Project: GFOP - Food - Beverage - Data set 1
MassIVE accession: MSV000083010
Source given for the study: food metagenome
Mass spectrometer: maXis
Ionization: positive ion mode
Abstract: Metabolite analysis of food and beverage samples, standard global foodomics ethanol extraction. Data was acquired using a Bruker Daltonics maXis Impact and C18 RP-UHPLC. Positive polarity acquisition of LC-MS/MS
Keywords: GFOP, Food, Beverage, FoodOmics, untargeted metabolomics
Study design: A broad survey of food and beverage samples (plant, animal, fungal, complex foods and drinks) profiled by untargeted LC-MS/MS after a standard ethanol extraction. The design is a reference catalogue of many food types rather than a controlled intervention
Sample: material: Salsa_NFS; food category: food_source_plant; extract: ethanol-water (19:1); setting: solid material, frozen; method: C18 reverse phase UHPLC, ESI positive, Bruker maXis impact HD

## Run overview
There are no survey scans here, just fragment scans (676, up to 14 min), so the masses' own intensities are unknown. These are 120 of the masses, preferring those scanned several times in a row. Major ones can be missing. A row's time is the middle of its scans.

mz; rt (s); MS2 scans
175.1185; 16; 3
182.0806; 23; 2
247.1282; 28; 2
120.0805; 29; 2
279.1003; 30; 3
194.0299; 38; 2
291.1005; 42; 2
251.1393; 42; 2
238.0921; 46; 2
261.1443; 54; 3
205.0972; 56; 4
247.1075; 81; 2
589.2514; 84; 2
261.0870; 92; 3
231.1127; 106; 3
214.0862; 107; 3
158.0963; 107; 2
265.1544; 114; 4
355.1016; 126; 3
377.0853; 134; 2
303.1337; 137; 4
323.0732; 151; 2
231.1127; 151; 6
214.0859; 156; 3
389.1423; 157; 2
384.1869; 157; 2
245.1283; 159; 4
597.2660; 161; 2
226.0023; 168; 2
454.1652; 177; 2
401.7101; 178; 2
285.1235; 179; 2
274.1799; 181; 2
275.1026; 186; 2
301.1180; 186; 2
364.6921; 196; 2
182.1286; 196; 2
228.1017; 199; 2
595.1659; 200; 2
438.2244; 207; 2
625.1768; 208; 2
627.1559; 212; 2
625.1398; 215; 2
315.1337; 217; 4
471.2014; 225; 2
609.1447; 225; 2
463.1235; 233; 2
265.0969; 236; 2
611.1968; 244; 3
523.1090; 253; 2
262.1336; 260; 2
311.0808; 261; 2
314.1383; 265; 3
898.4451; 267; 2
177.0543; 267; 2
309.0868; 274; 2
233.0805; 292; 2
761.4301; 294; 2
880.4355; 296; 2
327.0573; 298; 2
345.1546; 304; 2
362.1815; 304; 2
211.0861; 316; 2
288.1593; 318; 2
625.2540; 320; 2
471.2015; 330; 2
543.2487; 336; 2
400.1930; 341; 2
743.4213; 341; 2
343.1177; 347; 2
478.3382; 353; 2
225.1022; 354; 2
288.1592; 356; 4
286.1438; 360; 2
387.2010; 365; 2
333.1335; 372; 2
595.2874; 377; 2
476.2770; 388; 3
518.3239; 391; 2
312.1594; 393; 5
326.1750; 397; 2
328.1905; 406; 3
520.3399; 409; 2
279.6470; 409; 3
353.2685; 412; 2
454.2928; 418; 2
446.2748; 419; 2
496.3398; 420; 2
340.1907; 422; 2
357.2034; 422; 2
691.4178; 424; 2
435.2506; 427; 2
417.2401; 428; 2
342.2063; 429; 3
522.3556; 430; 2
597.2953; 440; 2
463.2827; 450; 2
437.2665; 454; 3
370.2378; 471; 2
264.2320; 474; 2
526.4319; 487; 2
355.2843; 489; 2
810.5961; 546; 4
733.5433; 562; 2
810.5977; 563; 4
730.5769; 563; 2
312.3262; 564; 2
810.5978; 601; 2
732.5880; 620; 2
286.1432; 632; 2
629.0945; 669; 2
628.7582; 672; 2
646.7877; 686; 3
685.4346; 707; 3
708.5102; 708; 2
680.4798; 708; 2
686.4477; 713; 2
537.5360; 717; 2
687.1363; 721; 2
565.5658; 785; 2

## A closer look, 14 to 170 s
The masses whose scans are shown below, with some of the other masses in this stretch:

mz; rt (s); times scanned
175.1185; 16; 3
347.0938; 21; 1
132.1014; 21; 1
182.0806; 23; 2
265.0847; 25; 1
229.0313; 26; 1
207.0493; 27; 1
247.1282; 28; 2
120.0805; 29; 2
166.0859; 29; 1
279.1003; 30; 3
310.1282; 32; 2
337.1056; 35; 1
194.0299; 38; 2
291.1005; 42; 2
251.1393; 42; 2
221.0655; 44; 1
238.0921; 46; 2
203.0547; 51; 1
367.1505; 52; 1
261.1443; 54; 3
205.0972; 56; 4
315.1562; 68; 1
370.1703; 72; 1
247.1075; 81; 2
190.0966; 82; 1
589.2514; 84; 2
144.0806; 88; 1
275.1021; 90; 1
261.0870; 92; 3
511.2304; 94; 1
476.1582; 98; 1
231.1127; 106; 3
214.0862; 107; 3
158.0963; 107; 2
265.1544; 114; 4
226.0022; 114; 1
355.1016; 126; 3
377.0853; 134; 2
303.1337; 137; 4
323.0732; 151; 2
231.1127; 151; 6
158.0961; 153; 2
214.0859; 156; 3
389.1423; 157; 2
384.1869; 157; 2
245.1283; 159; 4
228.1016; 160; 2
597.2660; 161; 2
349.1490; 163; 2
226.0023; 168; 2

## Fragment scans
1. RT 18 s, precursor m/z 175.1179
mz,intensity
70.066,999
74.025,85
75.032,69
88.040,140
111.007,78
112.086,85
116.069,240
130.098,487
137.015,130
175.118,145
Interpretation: By mass alone: 88.040 C3H6NO2+. No formula scored well. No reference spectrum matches.

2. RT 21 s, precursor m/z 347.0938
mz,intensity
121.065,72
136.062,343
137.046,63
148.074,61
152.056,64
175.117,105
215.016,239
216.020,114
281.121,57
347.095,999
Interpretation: By mass alone: 136.062 C5H6N5+, 121.065 C8H9O+. No formula scored well. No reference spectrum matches.

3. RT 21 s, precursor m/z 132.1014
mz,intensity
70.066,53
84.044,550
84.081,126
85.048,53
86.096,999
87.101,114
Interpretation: [M+H]+ of C6H13NO2; a weak lead is Leucine, CC(C)CC(N)C(=O)O or something close to it. Confidence 0.62.
Peak formulas, by exact mass:
  84.044 = C4H6NO+
  84.081 = C5H10N+ (loss of CH4O2)
  86.096 = C5H12N+ (loss of CH2O2)

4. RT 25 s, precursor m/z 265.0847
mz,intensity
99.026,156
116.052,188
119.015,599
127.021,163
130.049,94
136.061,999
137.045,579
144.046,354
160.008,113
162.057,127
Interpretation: Tentatively Glutamyl-S-methylcysteine, CSCC(NC(=O)CCC(N)C(=O)O)C(=O)O (C9H16N2O5S, [M+H]+). This scan alone may not settle the call. Confidence 0.52.
Candidates for C9H16N2O5S [M+H]+, with the chance of each:
  Glutamyl-S-methylcysteine, CSCC(NC(=O)CCC(N)C(=O)O)C(=O)O (52%)
  something else (48%)
Peak formulas, by exact mass:
  99.026 = C5H7S+
  116.052 = C5H10NS+
  119.015 = C4H7O2S+
  127.021 = C6H7OS+
  130.049 = C5H8NO3+
  136.061 = C4H10NO4+
  137.045 = C4H9O5+
  162.057 = C6H12NO2S+

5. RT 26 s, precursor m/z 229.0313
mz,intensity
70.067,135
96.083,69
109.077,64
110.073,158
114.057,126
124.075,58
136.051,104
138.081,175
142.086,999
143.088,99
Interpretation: No formula scored well. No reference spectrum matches.

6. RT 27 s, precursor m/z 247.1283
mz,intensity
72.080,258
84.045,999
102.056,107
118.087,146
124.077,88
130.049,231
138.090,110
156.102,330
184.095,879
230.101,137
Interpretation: Tentatively gamma-glutamylvaline, CC(C)C(NC(=O)CCC(N)C(=O)O)C(=O)O (C10H18N2O5, [M+H]+). Confidence 0.55.
Candidates for C10H18N2O5 [M+H]+, with the chance of each:
  gamma-glutamylvaline, CC(C)C(NC(=O)CCC(N)C(=O)O)C(=O)O (55%)
  2-amino-5-[[(1S)-1-carboxybutyl]amino]-5-oxopentanoic acid, CCCC(NC(=O)CCC(N)C(=O)O)C(=O)O (4%)
  H-glu-val-oh, CC(C)C(NC(=O)C(N)CCC(=O)O)C(=O)O (3%)
  something else (38%)
Peak formulas, by exact mass:
  72.080 = C4H10N+
  84.045 = C4H6NO+
  102.056 = C4H8NO2+
  118.087 = C5H12NO2+
  130.049 = C5H8NO3+
  138.090 = C8H12NO+
  156.102 = C8H14NO2+ (loss of C2H5NO3)
  230.101 = C10H16NO5+ (loss of NH3)

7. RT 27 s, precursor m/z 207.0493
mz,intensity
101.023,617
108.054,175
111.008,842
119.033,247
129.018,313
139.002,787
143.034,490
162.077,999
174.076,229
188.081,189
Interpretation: Composition C7H11O7+; not identified further. Confidence 0.98.
Peak formulas, by exact mass:
  101.023 = C4H5O3+
  111.008 = C5H3O3+
  119.033 = C4H7O4+ (loss of C3H4O3)
  129.018 = C5H5O4+ (loss of C2H6O3)
  143.034 = C6H7O4+ (loss of CH2O2 + H2O)

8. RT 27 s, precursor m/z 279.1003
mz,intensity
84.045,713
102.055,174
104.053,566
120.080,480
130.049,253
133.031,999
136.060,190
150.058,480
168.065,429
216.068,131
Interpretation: Likely gamma-Glutamylmethionine, CSCCC(NC(=O)CCC(N)C(=O)O)C(=O)O (C10H18N2O5S, [M+H]+). Confidence 0.76. Likely class: Carboxylic acids and derivatives.
Candidates for C10H18N2O5S [M+H]+, with the chance of each:
  gamma-Glutamylmethionine, CSCCC(NC(=O)CCC(N)C(=O)O)C(=O)O (76%)
  something else (24%)
Peak formulas, by exact mass:
  84.045 = C4H6NO+
  102.055 = C4H8NO2+
  104.053 = C4H10NS+
  120.080 = C8H10N+
  130.049 = C5H8NO3+
  133.031 = C5H9O2S+
  136.060 = C4H10NO4+
  150.058 = C5H12NO2S+
  168.065 = C8H10NO3+
  216.068 = C9H14NO3S+ (loss of CH5NO2)

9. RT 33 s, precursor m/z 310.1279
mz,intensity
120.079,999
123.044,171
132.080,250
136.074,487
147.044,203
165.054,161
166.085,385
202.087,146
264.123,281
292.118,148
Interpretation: Composition C15H20NO6+; not identified further. Confidence 0.99.
Peak formulas, by exact mass:
  123.044 = C7H7O2+
  147.044 = C9H7O2+
  165.054 = C9H9O3+
  166.085 = C9H12NO2+
  202.087 = C12H12NO2+
  264.123 = C14H18NO4+ (loss of CH2O2)
  292.118 = C15H18NO5+ (loss of H2O)

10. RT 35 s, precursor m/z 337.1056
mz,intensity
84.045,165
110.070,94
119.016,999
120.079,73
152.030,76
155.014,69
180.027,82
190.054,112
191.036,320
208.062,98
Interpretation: [M+H]+ of C12H20N2O7S; a weak lead is Glutamyl-S-(C4H7O2)-Cysteine, CC(CSCC(NC(=O)CCC(N)C(=O)O)C(=O)O)C(=O)O or something close to it. Confidence 0.59.
Candidates for C12H20N2O7S [M+H]+, with the chance of each:
  Glutamyl-S-(C4H7O2)-Cysteine, CC(CSCC(NC(=O)CCC(N)C(=O)O)C(=O)O)C(=O)O (21%)
  something else (79%)
Peak formulas, by exact mass:
  84.045 = C4H6NO+
  119.016 = C4H7O2S+
  191.036 = C7H11O4S+

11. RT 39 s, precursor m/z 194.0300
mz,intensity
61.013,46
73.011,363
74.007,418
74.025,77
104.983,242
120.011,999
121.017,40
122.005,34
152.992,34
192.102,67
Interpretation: Ion formula probably C6H12NO2S2+. This spectrum alone may not be enough to confirm it. Confidence 0.84.
Candidates for C6H11NO2S2 [M+H]+, with the chance of each:
  s-allylmercaptocysteine, C=CCSSCC(N)C(=O)O (38%)
  C=C(C)SSCC(N)C(=O)O (in silico) (3%)
  something else (59%)
Peak formulas, by exact mass:
  73.011 = C3H5S+
  104.983 = C3H5S2+ (loss of C3H7NO2)
  120.011 = C3H6NO2S+ (loss of C3H6S)

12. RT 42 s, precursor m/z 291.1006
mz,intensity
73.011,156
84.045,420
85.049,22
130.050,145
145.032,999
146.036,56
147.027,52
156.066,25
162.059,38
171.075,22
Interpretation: Tentatively CC=CSCC(NC(=O)CCC(N)C(=O)O)C(=O)O (C11H18N2O5S, [M+H]+). Confidence 0.63.
Candidates for C11H18N2O5S [M+H]+, with the chance of each:
  CC=CSCC(NC(=O)CCC(N)C(=O)O)C(=O)O (63%)
  something else (37%)
Peak formulas, by exact mass:
  73.011 = C3H5S+
  84.045 = C4H6NO+
  130.050 = C5H8NO3+
  145.032 = C6H9O2S+

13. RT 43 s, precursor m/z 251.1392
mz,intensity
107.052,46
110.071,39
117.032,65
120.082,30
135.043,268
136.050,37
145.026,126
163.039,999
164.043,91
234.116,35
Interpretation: [M+H]+ of C13H18N2O3; a weak lead is Caffeoyl putrescin, NCCCCNC(=O)C=Cc1ccc(O)c(O)c1 or something close to it. This scan alone may not settle the call. Confidence 0.61.
Candidates for C13H18N2O3 [M+H]+, with the chance of each:
  Caffeoyl putrescin, NCCCCNC(=O)C=Cc1ccc(O)c(O)c1 (43%)
  something else (57%)
Peak formulas, by exact mass:
  163.039 = C9H7O3+ (loss of C4H12N2)

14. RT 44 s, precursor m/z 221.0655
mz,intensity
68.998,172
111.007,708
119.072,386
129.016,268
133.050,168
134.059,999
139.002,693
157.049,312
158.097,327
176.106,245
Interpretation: C8H13O7+; most likely C8H12O7 as [M+H]+. No structure assigned. Some main peaks are unassigned, so the spectrum may be mixed.

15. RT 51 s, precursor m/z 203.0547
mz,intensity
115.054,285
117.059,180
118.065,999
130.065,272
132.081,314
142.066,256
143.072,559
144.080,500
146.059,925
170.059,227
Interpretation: Composition C8H11O6+; not identified further. This scan alone may not settle the call. Some main peaks are unassigned, so the spectrum may be mixed.

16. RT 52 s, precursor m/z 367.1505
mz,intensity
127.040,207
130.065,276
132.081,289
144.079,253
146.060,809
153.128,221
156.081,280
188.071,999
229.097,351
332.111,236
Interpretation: Tentatively 1-beta-D-Glucopyranosyl-L-tryptophan, NC(Cc1cn(C2OC(CO)C(O)C(O)C2O)c2ccccc12)C(=O)O (C17H22N2O7, [M+H]+). Confidence 0.69.
Candidates for C17H22N2O7 [M+H]+, with the chance of each:
  1-beta-D-Glucopyranosyl-L-tryptophan, NC(Cc1cn(C2OC(CO)C(O)C(O)C2O)c2ccccc12)C(=O)O (69%)
  Tryptophan 2-C-mannoside, NC(Cc1c(C2OC(CO)C(O)C(O)C2O)[nH]c2ccccc12)C(=O)O (9%)
  something else (22%)
Peak formulas, by exact mass:
  127.040 = C6H7O3+
  130.065 = C9H8N+
  132.081 = C9H10N+
  146.060 = C9H8NO+
  153.128 = C10H17O+
  156.081 = C11H10N+
  188.071 = C11H10NO2+
  229.097 = C13H13N2O2+

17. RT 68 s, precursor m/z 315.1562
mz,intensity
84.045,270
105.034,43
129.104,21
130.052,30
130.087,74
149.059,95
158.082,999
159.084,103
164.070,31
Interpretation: Ion formula probably C14H23N2O6+. Confidence 0.80.
Peak formulas, by exact mass:
  105.034 = C7H5O+
  130.087 = C6H12NO2+
  149.059 = C9H9O2+
  158.082 = C7H12NO3+

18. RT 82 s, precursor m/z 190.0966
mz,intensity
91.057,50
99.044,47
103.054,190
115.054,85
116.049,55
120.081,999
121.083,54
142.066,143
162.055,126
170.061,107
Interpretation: By mass alone: 116.049 C8H6N+, 115.054 C9H7+, 103.054 C8H7+. No formula scored well. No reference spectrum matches.

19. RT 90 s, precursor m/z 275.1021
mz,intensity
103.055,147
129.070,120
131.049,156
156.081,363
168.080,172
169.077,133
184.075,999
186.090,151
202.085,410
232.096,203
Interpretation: Precursor loses HNCO to 232.096. By mass alone: 156.081 C11H10N+, 129.070 C10H9+. No formula scored well. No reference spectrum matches.

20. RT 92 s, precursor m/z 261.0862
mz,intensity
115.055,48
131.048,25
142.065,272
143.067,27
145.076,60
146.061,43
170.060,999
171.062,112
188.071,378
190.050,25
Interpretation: Tentatively O=C(O)C1Cc2c([nH]c3ccccc23)C(C(=O)O)N1 (C13H12N2O4, [M+H]+). Confidence 0.59.
Candidates for C13H12N2O4 [M+H]+, with the chance of each:
  O=C(O)C1Cc2c([nH]c3ccccc23)C(C(=O)O)N1 (59%)
  something else (41%)
Peak formulas, by exact mass:
  142.065 = C10H8N+
  145.076 = C9H9N2+
  146.061 = C9H8NO+
  170.060 = C11H8NO+ (loss of C2H5NO3)
  188.071 = C11H10NO2+ (loss of C2H3NO2)

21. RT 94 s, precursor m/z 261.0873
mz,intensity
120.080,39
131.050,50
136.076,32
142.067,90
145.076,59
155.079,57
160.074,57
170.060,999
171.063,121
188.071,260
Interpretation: Tentatively O=C(O)C1Cc2c([nH]c3ccccc23)C(C(=O)O)N1 (C13H12N2O4, [M+H]+). Confidence 0.58.
Candidates for C13H12N2O4 [M+H]+, with the chance of each:
  O=C(O)C1Cc2c([nH]c3ccccc23)C(C(=O)O)N1 (58%)
  something else (42%)
Peak formulas, by exact mass:
  131.050 = C9H7O+
  145.076 = C9H9N2+
  170.060 = C11H8NO+ (loss of C2H5NO3)
  188.071 = C11H10NO2+ (loss of C2H3NO2)

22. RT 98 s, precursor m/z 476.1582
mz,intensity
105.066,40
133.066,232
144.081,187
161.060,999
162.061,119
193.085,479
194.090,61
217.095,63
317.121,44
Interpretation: Ion formula probably C20H30NO10S+. Confidence 0.69.
Peak formulas, by exact mass:
  133.066 = C9H9O+
  161.060 = C10H9O2+
  193.085 = C11H13O3+
  317.121 = C18H21O3S+

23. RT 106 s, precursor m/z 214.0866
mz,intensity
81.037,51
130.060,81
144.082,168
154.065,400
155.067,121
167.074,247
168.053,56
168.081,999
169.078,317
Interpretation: C13H12NO2+; most likely C13H11NO2 as [M+H]+. No structure assigned. This scan alone may not settle the call. Confidence 0.78.
Candidates for C13H11NO2 [M+H]+, with the chance of each:
  5-(1H-indol-3-yl)penta-2,4-dienoic acid, O=C(O)C=CC=Cc1c[nH]c2ccccc12 (6%)
  2-(3H-pyrrolo[1,2-a]indol-3-yl)acetic acid, O=C(O)CC1C=Cn2c1cc1ccccc12 (4%)
  something else (90%)
Peak formulas, by exact mass:
  154.065 = C11H8N+ (loss of C2H4O2)
  168.081 = C12H10N+ (loss of CH2O2)

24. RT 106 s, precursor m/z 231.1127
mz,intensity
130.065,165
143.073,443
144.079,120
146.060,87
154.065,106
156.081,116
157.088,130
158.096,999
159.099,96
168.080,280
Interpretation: Level 2: Tetrahydroharman-3-carboxylic acid | C13H14N2O2 | [M+H]+ | CC1NC(C(=O)O)Cc2c1[nH]c1ccccc21 A positional isomer or stereoisomer could give the same spectrum.
Peak formulas, by exact mass:
  130.065 = C9H8N+ indolylmethyl (quinolinium)
  143.073 = C10H9N+•
  146.060 = C9H8NO+ (loss of C4H7NO)
  154.065 = C11H8N+ (loss of C2H7NO2)
  156.081 = C11H10N+ (loss of C2H5NO2)
  157.088 = C11H11N+•
  158.096 = C11H12N+ (loss of C2H3NO2)
  168.080 = C12H10N+ (loss of CH5NO2)

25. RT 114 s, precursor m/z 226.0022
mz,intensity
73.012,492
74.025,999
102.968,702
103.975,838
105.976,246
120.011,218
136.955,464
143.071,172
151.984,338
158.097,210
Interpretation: Ion formula probably C6H12NO2S3+. This spectrum alone may not be enough to confirm it. Confidence 0.82.
Peak formulas, by exact mass:
  73.012 = C3H5S+
  102.968 = C3H3S2+
  120.011 = C3H6NO2S+
  136.955 = C3H5S3+ (loss of C3H7NO2)

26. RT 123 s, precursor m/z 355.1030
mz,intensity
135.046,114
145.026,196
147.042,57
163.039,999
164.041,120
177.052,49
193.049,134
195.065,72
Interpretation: Likely Chlorogenic Acid, O=C(C=Cc1ccc(O)c(O)c1)OC1CC(O)(C(=O)O)CC(O)C1O (C16H18O9, [M+H]+). Confidence 0.85.
Candidates for C16H18O9 [M+H]+, with the chance of each:
  Chlorogenic Acid, O=C(C=Cc1ccc(O)c(O)c1)OC1CC(O)(C(=O)O)CC(O)C1O (85%)
  Cryptochlorogenic acid, O=C(C=Cc1ccc(O)c(O)c1)OC1C(O)CC(O)(C(=O)O)CC1O (4%)
  something else (11%)
Peak formulas, by exact mass:
  163.039 = C9H7O3+ caffeoyl acylium
  193.049 = C10H9O4+
  195.065 = C10H11O4+

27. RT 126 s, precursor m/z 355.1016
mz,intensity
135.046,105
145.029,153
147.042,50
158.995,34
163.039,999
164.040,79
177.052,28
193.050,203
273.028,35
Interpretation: Ion formula probably C16H19O9+. This ion alone may not settle the call. Confidence 0.67.
Peak formulas, by exact mass:
  163.039 = C9H7O3+

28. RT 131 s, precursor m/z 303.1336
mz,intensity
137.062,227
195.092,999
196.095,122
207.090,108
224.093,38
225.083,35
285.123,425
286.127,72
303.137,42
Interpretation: Tentatively Aspergillspin B, OCC(O)C(O)CC(O)c1nccc2c1[nH]c1ccccc12 (C16H18N2O4, [M+H]+). Confidence 0.61.
Candidates for C16H18N2O4 [M+H]+, with the chance of each:
  Aspergillspin B, OCC(O)C(O)CC(O)c1nccc2c1[nH]c1ccccc12 (61%)
  something else (39%)
Peak formulas, by exact mass:
  195.092 = C13H11N2+
  285.123 = C16H17N2O3+ (loss of H2O)

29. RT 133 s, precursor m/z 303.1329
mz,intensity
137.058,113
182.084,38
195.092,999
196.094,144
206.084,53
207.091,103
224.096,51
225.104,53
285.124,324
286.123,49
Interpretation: Tentatively Aspergillspin B, OCC(O)C(O)CC(O)c1nccc2c1[nH]c1ccccc12 (C16H18N2O4, [M+H]+). Confidence 0.63.
Candidates for C16H18N2O4 [M+H]+, with the chance of each:
  Aspergillspin B, OCC(O)C(O)CC(O)c1nccc2c1[nH]c1ccccc12 (63%)
  something else (37%)
Peak formulas, by exact mass:
  195.092 = C13H11N2+
  207.091 = C14H11N2+
  285.124 = C16H17N2O3+ (loss of H2O)

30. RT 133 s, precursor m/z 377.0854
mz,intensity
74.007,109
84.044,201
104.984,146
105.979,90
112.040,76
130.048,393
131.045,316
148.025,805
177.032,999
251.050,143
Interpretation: Ion formula probably C16H18NaO9+. This scan alone may not settle the call.

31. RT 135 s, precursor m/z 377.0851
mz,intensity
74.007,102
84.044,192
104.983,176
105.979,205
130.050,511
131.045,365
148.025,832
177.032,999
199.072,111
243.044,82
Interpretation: By mass alone: 130.050 C5H8NO3+, 84.044 C4H6NO+. No formula scored well. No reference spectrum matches.

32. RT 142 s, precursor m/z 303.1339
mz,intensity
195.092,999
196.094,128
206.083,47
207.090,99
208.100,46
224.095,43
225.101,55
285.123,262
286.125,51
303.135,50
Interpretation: Tentatively Aspergillspin B, OCC(O)C(O)CC(O)c1nccc2c1[nH]c1ccccc12 (C16H18N2O4, [M+H]+). Confidence 0.63.
Candidates for C16H18N2O4 [M+H]+, with the chance of each:
  Aspergillspin B, OCC(O)C(O)CC(O)c1nccc2c1[nH]c1ccccc12 (63%)
  something else (37%)
Peak formulas, by exact mass:
  195.092 = C13H11N2+
  225.101 = C14H13N2O+ (loss of C2H6O3)
  285.123 = C16H17N2O3+ (loss of H2O)
  303.135 = C16H19N2O4+ (precursor)

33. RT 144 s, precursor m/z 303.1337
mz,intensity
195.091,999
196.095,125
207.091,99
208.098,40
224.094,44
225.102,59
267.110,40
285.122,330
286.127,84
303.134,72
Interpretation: Tentatively Aspergillspin B, OCC(O)C(O)CC(O)c1nccc2c1[nH]c1ccccc12 (C16H18N2O4, [M+H]+). Confidence 0.63. Likely class: Harmala alkaloids.
Candidates for C16H18N2O4 [M+H]+, with the chance of each:
  Aspergillspin B, OCC(O)C(O)CC(O)c1nccc2c1[nH]c1ccccc12 (63%)
  something else (37%)
Peak formulas, by exact mass:
  195.091 = C13H11N2+
  207.091 = C14H11N2+
  225.102 = C14H13N2O+ (loss of C2H6O3)
  285.122 = C16H17N2O3+ (loss of H2O)
  303.134 = C16H19N2O4+ (precursor)

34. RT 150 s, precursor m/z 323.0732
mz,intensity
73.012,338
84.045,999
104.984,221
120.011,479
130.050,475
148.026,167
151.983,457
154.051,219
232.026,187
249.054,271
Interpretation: Tentatively gamma-glutamyl-S-allylmercaptocysteine, C=CCSSCC(NC(=O)CCC(N)C(=O)O)C(=O)O (C11H18N2O5S2, [M+H]+). Confidence 0.67.
Candidates for C11H18N2O5S2 [M+H]+, with the chance of each:
  gamma-glutamyl-S-allylmercaptocysteine, C=CCSSCC(NC(=O)CCC(N)C(=O)O)C(=O)O (67%)
  something else (33%)
Peak formulas, by exact mass:
  84.045 = C4H6NO+
  120.011 = C3H6NO2S+
  130.050 = C5H8NO3+
  148.026 = C7H4N2O2+•
  151.983 = C3H6NO2S2+
  249.054 = C8H13N2O5S+ (loss of C3H6S)

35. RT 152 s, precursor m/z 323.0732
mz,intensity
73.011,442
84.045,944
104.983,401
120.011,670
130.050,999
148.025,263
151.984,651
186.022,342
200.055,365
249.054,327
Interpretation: Tentatively gamma-glutamyl-S-allylmercaptocysteine, C=CCSSCC(NC(=O)CCC(N)C(=O)O)C(=O)O (C11H18N2O5S2, [M+H]+). Confidence 0.68.
Candidates for C11H18N2O5S2 [M+H]+, with the chance of each:
  gamma-glutamyl-S-allylmercaptocysteine, C=CCSSCC(NC(=O)CCC(N)C(=O)O)C(=O)O (68%)
  something else (32%)
Peak formulas, by exact mass:
  73.011 = C3H5S+
  84.045 = C4H6NO+
  104.983 = C3H5S2+
  120.011 = C3H6NO2S+
  130.050 = C5H8NO3+
  148.025 = C5H10NS2+
  186.022 = C7H8NO3S+
  249.054 = C8H13N2O5S+ (loss of C3H6S)

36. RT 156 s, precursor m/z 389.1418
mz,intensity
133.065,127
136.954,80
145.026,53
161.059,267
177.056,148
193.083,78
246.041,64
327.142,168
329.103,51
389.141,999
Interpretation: C15H26NaO10+; most likely C15H26O10 as [M+Na]+. No structure assigned. This scan alone may not settle the call. Confidence 0.92.
Candidates for C15H26O10 [M+Na]+, with the chance of each:
  CC(C)OC1OC(COC(=O)CC(C)(O)CC(=O)O)C(O)C(O)C1O (34%)
  CC(C)OC1OC(CO)C(OC(=O)CC(C)(O)CC(=O)O)C(O)C1O (9%)
  something else (57%)
Peak formulas, by exact mass:
  133.065 = C9H9O+
  161.059 = C10H9O2+
  193.083 = C9H14NaO3+
  327.142 = C14H24NaO7+ (loss of CH2O3)
  389.141 = C15H26NaO10+ (precursor)

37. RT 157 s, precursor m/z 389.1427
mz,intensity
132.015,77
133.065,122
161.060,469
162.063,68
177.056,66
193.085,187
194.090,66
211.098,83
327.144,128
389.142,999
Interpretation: C15H26NaO10+; most likely C15H26O10 as [M+Na]+. No structure assigned. This scan alone may not settle the call. Confidence 0.90.
Candidates for C15H26O10 [M+Na]+, with the chance of each:
  CC(C)OC1OC(COC(=O)CC(C)(O)CC(=O)O)C(O)C(O)C1O (34%)
  CC(C)OC1OC(CO)C(OC(=O)CC(C)(O)CC(=O)O)C(O)C1O (9%)
  something else (57%)
Peak formulas, by exact mass:
  133.065 = C9H9O+
  161.060 = C10H9O2+
  389.142 = C15H26NaO10+ (precursor)

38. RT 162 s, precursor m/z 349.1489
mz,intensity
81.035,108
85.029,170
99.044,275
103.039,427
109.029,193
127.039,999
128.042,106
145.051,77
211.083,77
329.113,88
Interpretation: By mass alone: 145.051 C7H5N4+, 127.039 C6H7O3+, 103.039 C4H7O3+, 99.044 C5H7O2+, 85.029 C4H5O2+. No formula scored well. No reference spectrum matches.

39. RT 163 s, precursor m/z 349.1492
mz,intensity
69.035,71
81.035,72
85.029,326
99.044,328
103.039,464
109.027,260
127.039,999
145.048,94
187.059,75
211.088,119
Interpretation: By mass alone: 127.039 C6H7O3+, 103.039 C4H7O3+, 99.044 C5H7O2+. No formula scored well. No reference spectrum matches.

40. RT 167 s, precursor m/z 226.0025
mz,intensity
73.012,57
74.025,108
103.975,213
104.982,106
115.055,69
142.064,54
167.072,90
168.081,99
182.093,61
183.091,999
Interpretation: Ion formula probably C6H12NO2S3+. Some main peaks are unassigned, so the spectrum may be mixed.

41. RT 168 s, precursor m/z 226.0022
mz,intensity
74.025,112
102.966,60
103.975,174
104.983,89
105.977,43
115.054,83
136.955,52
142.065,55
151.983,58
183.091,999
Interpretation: Ion formula probably C6H12NO2S3+. Some main peaks are unassigned, so the spectrum may be mixed.

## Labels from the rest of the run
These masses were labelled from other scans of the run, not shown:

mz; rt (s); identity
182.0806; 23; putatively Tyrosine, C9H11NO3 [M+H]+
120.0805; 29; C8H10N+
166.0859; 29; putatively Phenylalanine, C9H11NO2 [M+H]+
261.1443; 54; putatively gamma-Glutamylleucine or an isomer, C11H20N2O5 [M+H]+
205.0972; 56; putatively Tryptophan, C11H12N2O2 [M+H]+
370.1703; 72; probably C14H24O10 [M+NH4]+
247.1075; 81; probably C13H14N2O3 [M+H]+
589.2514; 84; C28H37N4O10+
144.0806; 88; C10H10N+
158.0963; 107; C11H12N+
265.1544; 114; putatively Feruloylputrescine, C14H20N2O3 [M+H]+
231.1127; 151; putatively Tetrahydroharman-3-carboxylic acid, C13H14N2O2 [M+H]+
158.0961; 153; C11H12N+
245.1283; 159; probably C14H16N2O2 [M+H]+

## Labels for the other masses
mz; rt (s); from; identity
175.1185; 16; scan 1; unknown
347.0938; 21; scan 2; unknown
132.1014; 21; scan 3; tentatively Leucine or an isomer, C6H13NO2 [M+H]+
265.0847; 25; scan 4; tentatively Glutamyl-S-methylcysteine, C9H16N2O5S [M+H]+
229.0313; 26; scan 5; unknown
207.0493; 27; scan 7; C7H11O7+
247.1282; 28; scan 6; tentatively gamma-glutamylvaline, C10H18N2O5 [M+H]+
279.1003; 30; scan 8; likely gamma-Glutamylmethionine, C10H18N2O5S [M+H]+
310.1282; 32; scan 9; C15H20NO6+
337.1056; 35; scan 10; tentatively Glutamyl-S-(C4H7O2)-Cysteine or an isomer, C12H20N2O7S [M+H]+
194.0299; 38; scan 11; tentatively C6H12NO2S2+
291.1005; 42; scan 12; tentatively CC=CSCC(NC(=O)CCC(N)C(=O)O)C(=O)O, C11H18N2O5S [M+H]+
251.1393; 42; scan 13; tentatively Caffeoyl putrescin or an isomer, C13H18N2O3 [M+H]+
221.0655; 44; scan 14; probably C8H12O7 [M+H]+ (the spectrum may be mixed)
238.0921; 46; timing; probably [M+NH4]+ of the molecule that gives 221.0655 (C8H12O7)
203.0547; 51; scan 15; probably C8H11O6+ (the spectrum may be mixed)
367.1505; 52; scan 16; tentatively 1-beta-D-Glucopyranosyl-L-tryptophan, C17H22N2O7 [M+H]+
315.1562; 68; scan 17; tentatively C14H23N2O6+
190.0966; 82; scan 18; unknown
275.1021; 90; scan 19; unknown
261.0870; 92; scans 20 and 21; tentatively O=C(O)C1Cc2c([nH]c3ccccc23)C(C(=O)O)N1, C13H12N2O4 [M+H]+
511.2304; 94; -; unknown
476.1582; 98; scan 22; tentatively C20H30NO10S+
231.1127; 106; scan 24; putatively Tetrahydroharman-3-carboxylic acid, C13H14N2O2 [M+H]+
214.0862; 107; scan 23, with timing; probably [M+H-NH3]+ of the molecule that gives 231.1127 (putatively Tetrahydroharman-3-carboxylic acid)
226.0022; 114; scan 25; tentatively C6H12NO2S3+
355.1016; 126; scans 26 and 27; likely Chlorogenic Acid, C16H18O9 [M+H]+
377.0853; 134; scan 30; tentatively C16H18NaO9+
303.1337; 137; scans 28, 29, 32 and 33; tentatively Aspergillspin B, C16H18N2O4 [M+H]+
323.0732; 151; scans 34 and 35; tentatively gamma-glutamyl-S-allylmercaptocysteine, C11H18N2O5S2 [M+H]+
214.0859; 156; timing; probably [M+H-NH3]+ of the molecule that gives 231.1127 (putatively Tetrahydroharman-3-carboxylic acid)
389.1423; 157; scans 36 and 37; probably C15H26O10 [M+Na]+
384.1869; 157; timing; probably [M+NH4]+ of the molecule that gives 389.1423 (C15H26O10)
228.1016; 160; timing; probably [M+H-NH3]+ of the molecule that gives 245.1283 (C14H16N2O2)
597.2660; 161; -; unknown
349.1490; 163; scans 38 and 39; unknown
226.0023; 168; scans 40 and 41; tentatively C6H12NO2S3+ (the spectrum may be mixed)

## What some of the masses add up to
- At 44 s, 2 masses probably come from one molecule, C8H12O7: 221.0655 [M+H]+ and 238.0921 [M+NH4]+.
- At 106 s, 2 masses probably come from one molecule, putatively Tetrahydroharman-3-carboxylic acid (C13H14N2O2): 231.1127 [M+H]+ and 214.0862 [M+H-NH3]+.
- At 151 s, 2 masses probably come from one molecule, putatively Tetrahydroharman-3-carboxylic acid (C13H14N2O2): 231.1127 [M+H]+ and 214.0859 [M+H-NH3]+.
- At 157 s, 2 masses probably come from one molecule, C15H26O10: 389.1423 [M+Na]+ and 384.1869 [M+NH4]+.
- At 159 s, 2 masses probably come from one molecule, C14H16N2O2: 245.1283 [M+H]+ and 228.1016 [M+H-NH3]+.